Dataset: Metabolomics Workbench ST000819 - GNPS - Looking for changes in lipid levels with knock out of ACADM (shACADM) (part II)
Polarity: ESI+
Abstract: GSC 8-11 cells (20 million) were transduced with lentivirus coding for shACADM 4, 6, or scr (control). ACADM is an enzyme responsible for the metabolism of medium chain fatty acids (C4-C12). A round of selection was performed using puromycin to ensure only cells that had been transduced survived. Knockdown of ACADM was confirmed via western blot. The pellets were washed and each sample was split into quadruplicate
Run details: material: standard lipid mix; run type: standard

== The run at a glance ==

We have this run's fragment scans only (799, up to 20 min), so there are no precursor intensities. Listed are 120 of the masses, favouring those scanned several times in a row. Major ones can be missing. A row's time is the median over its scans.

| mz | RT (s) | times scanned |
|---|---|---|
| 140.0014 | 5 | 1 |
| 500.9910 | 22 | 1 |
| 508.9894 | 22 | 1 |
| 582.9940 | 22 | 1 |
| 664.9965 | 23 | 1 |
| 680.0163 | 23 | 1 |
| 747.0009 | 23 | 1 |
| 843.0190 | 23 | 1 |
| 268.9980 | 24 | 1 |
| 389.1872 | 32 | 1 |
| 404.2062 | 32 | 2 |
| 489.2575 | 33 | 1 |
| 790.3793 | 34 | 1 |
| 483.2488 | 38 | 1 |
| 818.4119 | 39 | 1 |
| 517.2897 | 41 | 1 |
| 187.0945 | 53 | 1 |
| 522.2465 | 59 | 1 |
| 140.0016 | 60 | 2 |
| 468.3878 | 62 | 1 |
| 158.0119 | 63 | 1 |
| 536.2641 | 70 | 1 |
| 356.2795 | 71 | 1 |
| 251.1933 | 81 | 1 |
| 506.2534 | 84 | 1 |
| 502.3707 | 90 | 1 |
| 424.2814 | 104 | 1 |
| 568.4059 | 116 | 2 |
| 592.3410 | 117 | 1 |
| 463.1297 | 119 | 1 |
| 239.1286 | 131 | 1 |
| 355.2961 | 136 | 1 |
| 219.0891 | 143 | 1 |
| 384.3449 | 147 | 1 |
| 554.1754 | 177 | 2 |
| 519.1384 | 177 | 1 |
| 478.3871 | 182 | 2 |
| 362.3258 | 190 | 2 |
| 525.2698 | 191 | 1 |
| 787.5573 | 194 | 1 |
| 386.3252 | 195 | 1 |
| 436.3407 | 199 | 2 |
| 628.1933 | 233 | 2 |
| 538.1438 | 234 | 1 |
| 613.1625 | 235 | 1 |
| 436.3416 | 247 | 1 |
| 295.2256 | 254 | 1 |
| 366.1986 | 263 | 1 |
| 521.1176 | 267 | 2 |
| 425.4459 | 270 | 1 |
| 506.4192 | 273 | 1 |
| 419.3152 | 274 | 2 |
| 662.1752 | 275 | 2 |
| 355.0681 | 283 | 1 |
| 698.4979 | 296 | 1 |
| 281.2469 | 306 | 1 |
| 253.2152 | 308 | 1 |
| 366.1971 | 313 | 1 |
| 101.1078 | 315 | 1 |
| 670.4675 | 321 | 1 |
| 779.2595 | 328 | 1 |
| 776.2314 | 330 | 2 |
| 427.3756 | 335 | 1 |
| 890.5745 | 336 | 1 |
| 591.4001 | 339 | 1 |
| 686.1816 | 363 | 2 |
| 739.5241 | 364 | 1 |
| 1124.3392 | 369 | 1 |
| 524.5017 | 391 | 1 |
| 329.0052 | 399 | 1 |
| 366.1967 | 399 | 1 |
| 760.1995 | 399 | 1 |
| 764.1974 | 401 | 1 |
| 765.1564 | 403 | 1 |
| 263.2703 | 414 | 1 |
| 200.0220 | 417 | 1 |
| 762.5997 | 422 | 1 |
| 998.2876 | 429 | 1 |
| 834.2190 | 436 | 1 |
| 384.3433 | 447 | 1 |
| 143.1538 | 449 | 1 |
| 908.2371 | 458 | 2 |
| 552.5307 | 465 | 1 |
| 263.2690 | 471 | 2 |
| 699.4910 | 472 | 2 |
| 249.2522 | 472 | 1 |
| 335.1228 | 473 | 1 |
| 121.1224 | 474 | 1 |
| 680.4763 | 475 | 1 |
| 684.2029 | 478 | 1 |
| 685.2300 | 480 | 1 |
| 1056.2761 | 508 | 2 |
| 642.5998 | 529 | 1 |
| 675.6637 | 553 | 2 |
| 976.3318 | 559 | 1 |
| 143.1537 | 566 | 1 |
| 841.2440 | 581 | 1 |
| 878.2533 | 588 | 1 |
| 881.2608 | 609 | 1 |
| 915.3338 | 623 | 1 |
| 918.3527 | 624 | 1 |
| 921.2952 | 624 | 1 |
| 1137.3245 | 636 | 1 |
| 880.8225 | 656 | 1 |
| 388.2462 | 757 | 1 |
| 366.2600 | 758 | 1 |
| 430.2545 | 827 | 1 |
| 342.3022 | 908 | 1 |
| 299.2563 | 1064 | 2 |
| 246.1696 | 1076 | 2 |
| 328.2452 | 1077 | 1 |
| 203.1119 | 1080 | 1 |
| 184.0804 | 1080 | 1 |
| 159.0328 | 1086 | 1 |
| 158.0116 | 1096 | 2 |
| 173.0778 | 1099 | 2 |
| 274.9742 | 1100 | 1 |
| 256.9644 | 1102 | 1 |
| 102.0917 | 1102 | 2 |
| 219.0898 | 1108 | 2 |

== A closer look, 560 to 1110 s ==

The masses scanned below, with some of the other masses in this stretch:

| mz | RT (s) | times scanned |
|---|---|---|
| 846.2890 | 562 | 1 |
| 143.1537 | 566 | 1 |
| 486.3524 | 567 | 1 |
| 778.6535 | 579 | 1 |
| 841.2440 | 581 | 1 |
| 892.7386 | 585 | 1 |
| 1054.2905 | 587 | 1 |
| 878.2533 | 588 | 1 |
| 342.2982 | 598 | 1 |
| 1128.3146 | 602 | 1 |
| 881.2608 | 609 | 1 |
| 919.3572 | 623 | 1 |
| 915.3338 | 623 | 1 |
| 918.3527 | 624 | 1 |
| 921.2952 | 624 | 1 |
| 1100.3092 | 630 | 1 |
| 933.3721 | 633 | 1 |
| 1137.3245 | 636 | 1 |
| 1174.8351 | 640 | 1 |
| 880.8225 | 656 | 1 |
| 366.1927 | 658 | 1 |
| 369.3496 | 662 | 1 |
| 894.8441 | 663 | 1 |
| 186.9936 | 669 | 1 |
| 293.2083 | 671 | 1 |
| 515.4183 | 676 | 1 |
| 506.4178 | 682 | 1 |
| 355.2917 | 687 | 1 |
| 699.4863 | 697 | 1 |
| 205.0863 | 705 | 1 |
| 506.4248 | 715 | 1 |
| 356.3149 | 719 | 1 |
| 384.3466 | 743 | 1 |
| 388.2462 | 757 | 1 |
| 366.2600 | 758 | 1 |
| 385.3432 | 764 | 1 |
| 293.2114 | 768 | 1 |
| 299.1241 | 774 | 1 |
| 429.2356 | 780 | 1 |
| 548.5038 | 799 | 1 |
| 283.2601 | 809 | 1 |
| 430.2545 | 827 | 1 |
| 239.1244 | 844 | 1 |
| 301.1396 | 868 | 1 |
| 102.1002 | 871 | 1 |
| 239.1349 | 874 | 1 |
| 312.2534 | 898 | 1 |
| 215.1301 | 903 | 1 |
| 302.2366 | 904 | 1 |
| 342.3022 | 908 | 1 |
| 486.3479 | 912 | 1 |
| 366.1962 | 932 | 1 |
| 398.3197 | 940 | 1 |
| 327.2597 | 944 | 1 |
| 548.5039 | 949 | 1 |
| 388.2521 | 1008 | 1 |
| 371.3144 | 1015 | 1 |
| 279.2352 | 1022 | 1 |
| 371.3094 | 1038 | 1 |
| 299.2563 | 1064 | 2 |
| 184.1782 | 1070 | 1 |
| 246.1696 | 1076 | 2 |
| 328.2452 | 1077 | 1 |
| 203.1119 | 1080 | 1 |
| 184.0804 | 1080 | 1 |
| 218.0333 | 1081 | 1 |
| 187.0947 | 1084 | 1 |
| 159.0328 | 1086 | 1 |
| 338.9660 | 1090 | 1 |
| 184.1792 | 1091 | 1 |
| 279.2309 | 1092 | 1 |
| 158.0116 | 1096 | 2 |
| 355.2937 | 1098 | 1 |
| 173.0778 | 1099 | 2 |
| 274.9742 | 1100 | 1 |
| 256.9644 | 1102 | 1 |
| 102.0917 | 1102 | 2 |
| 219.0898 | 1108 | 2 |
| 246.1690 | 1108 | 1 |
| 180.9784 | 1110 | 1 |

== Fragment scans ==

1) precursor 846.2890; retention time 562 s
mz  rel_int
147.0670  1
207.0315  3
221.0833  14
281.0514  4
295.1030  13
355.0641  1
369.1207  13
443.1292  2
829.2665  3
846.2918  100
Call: Likely siloxane background ion. Estimated probability 0.95.

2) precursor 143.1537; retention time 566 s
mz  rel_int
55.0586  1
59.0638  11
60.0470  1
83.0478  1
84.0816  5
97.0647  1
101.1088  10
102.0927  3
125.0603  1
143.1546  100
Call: Best ion formula, uncertain: C8H19N2+. This ion alone may not settle the call.

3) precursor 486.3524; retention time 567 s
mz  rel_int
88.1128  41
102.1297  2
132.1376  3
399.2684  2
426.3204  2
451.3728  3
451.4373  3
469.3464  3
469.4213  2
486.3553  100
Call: Small ions: 132.1376 C7H18NO+, 88.1128 C5H14N+. No confident formula. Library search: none.

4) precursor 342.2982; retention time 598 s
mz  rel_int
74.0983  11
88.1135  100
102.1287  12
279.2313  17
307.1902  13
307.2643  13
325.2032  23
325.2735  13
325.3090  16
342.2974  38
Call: Mass differences fit NH3 to 325.2735. Small ions: 102.1287 C6H16N+. No confident formula. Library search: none.

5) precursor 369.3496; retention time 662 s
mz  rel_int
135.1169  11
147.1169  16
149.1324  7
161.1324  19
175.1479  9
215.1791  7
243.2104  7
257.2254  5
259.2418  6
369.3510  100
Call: Composition C27H45+; not identified further. Estimated probability 1.00. Class: Steroids and steroid derivatives.
Fragment ions: 135.1169: C10H15+ | 147.1169: C11H15+ | 149.1324: C11H17+ | 161.1324: C12H17+ | 175.1479: C13H19+ | 215.1791: C16H23+ | 243.2104: C18H27+ | 257.2254: C19H29+ | 259.2418: C19H31+ | 369.3510: C27H45+ precursor

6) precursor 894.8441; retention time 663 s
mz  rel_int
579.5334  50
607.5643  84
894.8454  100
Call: Ion C56H112NO6+, likely [M+NH4]+ of C56H108O6; structure open. Estimated probability 0.99. Class: Glycerolipids.
Fragment ions: 579.5334: C37H71O4+ | 607.5643: C39H75O4+ | 894.8454: C56H112NO6+ precursor

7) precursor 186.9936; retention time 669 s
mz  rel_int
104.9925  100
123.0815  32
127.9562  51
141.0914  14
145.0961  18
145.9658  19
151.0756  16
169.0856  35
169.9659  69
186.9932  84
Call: No confident formula. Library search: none.

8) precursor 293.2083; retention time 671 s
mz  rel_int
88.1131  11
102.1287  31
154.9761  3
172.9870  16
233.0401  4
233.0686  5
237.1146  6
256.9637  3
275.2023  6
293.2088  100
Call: Small ions: 102.1287 C6H16N+, 88.1131 C5H14N+. No confident formula. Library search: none.

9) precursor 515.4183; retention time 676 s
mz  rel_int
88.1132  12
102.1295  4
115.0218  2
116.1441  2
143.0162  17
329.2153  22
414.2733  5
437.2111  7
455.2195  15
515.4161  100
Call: Small ions: 116.1441 C7H18N+, 88.1132 C5H14N+. No confident formula. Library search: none.

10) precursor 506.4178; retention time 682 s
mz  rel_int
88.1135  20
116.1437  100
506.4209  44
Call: Small ions: 116.1437 C7H18N+. Tentative formulas, best first: C31H56NO4+, score 0.37. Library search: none.

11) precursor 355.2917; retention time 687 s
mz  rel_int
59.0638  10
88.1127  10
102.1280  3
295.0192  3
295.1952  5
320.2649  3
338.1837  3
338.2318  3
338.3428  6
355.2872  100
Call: Small ions: 102.1280 C6H16N+, 88.1127 C5H14N+. No confident formula. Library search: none.

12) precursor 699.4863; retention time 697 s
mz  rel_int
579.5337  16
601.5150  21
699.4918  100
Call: Ion C37H73NaO8P+, likely [M+Na]+ of C37H73O8P; structure open. Estimated probability 0.80. Class: Glycerophospholipids.
Fragment ions: 579.5337: C35H72NaO4+ | 601.5150: C37H70NaO4+ loss of H3PO4 | 699.4918: C37H73NaO8P+ precursor

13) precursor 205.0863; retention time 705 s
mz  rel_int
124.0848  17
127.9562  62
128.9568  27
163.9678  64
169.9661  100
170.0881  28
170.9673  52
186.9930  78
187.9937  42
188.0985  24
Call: No confident formula. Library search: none.

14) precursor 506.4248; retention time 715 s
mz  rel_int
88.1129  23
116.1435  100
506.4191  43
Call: Small ions: 116.1435 C7H18N+, 88.1129 C5H14N+. No confident formula. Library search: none.

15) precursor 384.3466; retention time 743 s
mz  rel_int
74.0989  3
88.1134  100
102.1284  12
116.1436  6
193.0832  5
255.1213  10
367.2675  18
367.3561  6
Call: Small ions: 116.1436 C7H18N+, 102.1284 C6H16N+. No confident formula. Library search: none.

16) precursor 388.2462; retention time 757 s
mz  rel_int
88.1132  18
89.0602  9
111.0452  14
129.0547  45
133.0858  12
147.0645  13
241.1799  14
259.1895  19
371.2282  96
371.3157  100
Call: Small ions: 89.0602 C4H9O2+. No confident formula. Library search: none.

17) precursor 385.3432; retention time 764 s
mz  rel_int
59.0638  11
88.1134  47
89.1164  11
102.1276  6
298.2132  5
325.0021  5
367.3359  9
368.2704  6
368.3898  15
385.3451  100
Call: Small ions: 102.1276 C6H16N+. No confident formula. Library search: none.

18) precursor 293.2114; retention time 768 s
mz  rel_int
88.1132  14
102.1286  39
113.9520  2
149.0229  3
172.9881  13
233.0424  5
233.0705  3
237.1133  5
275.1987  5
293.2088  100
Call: Small ions: 102.1286 C6H16N+, 88.1132 C5H14N+. No confident formula. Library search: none.

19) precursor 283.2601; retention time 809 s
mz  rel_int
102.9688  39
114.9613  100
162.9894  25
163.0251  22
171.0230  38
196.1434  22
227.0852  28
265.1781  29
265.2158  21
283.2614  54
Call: No confident formula. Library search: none.

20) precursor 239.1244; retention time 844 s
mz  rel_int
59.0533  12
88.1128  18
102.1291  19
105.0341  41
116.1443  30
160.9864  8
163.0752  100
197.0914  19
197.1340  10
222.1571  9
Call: No confident formula. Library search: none.

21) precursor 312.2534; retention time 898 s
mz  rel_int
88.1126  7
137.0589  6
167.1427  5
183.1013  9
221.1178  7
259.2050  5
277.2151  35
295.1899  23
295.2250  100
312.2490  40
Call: Ion C18H34NO3+, likely [M+NH4]+ of C18H30O3; structure open. Estimated probability 0.70.
Fragment ions: 137.0589: C8H9O2+ | 167.1427: C11H19O+ | 183.1013: C10H15O3+ | 259.2050: C18H27O+ loss of 2 H2O + NH3 | 277.2151: C18H29O2+ loss of H2O + NH3 | 295.2250: C18H31O3+ loss of NH3
Possible structures for C18H30O3 [M+NH4]+ (probability): 18% 6-(5-octylfuran-2-yl)hexanoic acid, CCCCCCCCc1ccc(CCCCCC(=O)O)o1 | 3% 8-(5-hexylfuran-2-yl)octanoic acid, CCCCCCc1ccc(CCCCCCCC(=O)O)o1 | 79% other

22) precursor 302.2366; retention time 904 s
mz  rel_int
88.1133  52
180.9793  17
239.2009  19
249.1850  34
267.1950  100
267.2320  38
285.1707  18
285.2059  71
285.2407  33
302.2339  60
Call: No confident formula. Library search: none.

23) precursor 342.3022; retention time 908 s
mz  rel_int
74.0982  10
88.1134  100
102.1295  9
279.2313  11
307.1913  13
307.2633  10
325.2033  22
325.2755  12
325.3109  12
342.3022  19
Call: Mass differences fit NH3 to 325.2755, H2O + NH3 to 307.2633. No confident formula. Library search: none.

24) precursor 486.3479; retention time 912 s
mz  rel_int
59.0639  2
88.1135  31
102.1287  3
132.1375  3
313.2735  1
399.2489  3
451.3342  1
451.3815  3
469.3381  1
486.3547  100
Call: Small ions: 132.1375 C7H18NO+, 102.1287 C6H16N+. No confident formula. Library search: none.

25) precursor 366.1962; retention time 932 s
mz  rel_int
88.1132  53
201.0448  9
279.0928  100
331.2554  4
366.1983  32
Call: Tentative formulas, best first: C25H24N3+, score 0.55. If C25H24N3+: fragment formulas: 279.0928 C20H11N2+, 88.1132 C5H14N+. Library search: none.

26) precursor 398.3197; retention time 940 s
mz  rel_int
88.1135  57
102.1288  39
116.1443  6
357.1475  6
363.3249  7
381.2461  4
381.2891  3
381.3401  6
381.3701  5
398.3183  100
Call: Small ions: 116.1443 C7H18N+, 102.1288 C6H16N+. No confident formula. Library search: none.

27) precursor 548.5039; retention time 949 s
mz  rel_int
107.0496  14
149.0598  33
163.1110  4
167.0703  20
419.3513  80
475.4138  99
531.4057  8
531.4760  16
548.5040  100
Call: Composition C35H66NO3+; not identified further. Estimated probability 1.00. Class: Fatty Acyls.
Fragment ions: 107.0496: C7H7O+ | 149.0598: C9H9O2+ | 163.1110: C11H15O+ | 167.0703: C9H11O3+ | 419.3513: C27H47O3+ | 475.4138: C31H55O3+ loss of C4H11N | 531.4760: C35H63O3+ loss of NH3 | 548.5040: C35H66NO3+ precursor

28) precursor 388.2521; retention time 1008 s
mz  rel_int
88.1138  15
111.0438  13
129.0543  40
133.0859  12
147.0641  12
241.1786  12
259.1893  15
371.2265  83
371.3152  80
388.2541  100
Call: Likely Octaethylene glycol, OCCOCCOCCOCCOCCOCCOCCOCCO or a close isomer (C16H34O9, [M+NH4]+). Estimated probability 0.73.
Fragment ions: 111.0438: C6H7O2+ | 129.0543: C6H9O3+ | 133.0859: C6H13O3+ | 147.0641: C6H11O4+ | 241.1786: C14H25O3+ | 259.1893: C14H27O4+ | 371.2265: C16H35O9+ loss of NH3 | 388.2541: C16H38NO9+ precursor
Possible structures for C16H34O9 [M+NH4]+ (probability): 37% Octaethylene glycol, OCCOCCOCCOCCOCCOCCOCCOCCO | 63% other

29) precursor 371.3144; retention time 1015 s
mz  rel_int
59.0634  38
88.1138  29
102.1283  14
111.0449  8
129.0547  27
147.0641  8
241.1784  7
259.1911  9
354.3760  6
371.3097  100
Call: Small ions: 111.0449 C6H7O2+, 102.1283 C6H16N+. No confident formula. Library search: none.

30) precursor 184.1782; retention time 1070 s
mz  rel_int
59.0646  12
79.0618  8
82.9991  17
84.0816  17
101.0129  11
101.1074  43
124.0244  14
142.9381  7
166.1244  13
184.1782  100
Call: No confident formula. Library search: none.

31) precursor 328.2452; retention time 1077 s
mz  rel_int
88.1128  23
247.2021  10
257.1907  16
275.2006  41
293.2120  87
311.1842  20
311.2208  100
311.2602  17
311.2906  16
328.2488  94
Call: Best ion formula, uncertain: C18H34NO4+. Estimated probability 0.78.
Fragment ions: 257.1907: C18H25O+ | 275.2006: C18H27O2+ loss of 2 H2O + NH3 | 293.2120: C18H29O3+ loss of H2O + NH3 | 311.2208: C18H31O4+ loss of NH3 | 328.2488: C18H34NO4+ precursor

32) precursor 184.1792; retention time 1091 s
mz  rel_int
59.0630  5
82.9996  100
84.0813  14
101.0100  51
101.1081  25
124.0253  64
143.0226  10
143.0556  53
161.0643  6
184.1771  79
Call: No confident formula. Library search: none.

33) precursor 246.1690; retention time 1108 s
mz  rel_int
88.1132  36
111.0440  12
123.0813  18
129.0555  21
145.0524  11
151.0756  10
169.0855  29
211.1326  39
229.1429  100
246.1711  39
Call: Level 4: C12H24NO4+.
Fragment ions: 88.1132: C5H14N+ | 111.0440: C6H7O2+ | 123.0813: C8H11O+ | 129.0555: C6H9O3+ | 151.0756: C9H11O2+ | 169.0855: C9H13O3+ | 211.1326: C12H19O3+ loss of H2O + NH3 | 229.1429: C12H21O4+ loss of NH3 | 246.1711: C12H24NO4+ precursor

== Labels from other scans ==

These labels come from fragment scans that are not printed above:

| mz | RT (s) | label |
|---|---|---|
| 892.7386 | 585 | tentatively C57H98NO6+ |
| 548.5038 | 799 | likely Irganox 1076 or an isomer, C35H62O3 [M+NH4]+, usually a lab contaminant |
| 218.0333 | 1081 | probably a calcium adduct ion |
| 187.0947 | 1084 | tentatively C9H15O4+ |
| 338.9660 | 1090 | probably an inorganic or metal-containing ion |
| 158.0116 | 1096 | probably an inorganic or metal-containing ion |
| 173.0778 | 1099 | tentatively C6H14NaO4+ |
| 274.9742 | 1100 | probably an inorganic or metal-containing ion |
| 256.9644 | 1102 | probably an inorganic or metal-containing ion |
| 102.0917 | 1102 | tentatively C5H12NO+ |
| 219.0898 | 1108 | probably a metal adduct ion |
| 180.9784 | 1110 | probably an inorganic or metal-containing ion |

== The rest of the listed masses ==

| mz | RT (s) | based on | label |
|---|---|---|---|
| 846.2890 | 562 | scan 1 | probably a siloxane background ion |
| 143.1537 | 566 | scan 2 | tentatively C8H19N2+ |
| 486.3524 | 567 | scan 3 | not assigned |
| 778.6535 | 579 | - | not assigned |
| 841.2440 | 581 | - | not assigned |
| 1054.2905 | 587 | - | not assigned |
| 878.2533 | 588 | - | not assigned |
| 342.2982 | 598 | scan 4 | not assigned |
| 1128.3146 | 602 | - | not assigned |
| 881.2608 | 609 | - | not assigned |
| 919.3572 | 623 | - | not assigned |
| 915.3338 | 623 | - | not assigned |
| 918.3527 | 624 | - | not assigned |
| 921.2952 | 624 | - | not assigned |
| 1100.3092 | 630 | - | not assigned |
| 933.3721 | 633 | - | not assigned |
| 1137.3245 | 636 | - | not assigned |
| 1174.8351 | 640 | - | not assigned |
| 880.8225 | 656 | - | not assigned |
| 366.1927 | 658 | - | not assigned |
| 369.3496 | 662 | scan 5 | C27H45+ |
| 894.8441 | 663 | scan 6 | probably C56H108O6 [M+NH4]+ |
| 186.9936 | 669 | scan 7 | not assigned |
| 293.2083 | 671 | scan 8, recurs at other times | not assigned (perhaps background, or a peak's tail) |
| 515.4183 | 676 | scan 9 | not assigned |
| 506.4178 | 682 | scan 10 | not assigned |
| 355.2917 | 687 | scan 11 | not assigned |
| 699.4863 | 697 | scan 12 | probably C37H73O8P [M+Na]+ |
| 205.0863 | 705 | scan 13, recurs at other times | not assigned (perhaps background, or a peak's tail) |
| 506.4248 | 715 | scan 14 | not assigned |
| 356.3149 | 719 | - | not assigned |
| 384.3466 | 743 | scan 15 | not assigned |
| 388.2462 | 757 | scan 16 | not assigned |
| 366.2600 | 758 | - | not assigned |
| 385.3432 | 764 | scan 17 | not assigned |
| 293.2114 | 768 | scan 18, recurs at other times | not assigned (perhaps background, or a peak's tail) |
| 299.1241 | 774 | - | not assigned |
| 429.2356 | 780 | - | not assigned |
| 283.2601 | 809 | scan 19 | not assigned |
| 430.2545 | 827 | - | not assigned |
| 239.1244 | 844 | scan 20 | not assigned |
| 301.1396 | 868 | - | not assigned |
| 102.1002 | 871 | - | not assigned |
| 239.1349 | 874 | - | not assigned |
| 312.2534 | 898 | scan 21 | probably C18H30O3 [M+NH4]+ |
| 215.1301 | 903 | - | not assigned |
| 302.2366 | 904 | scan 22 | not assigned |
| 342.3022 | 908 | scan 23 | not assigned |
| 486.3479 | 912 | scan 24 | not assigned |
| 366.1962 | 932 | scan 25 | not assigned |
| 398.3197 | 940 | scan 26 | not assigned |
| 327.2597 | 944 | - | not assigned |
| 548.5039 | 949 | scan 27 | C35H66NO3+ |
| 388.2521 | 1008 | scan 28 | likely Octaethylene glycol or an isomer, C16H34O9 [M+NH4]+, usually a lab contaminant |
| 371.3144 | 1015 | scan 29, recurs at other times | not assigned (perhaps background, or a peak's tail) |
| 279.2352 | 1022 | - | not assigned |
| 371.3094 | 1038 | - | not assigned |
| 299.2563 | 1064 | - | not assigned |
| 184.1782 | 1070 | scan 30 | not assigned |
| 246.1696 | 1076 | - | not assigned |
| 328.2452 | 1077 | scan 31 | tentatively C18H34NO4+ |
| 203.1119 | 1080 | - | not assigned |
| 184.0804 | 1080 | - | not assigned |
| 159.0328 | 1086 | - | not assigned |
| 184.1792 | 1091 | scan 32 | not assigned |
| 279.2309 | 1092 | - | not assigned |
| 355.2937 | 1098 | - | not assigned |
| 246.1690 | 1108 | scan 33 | C12H24NO4+ |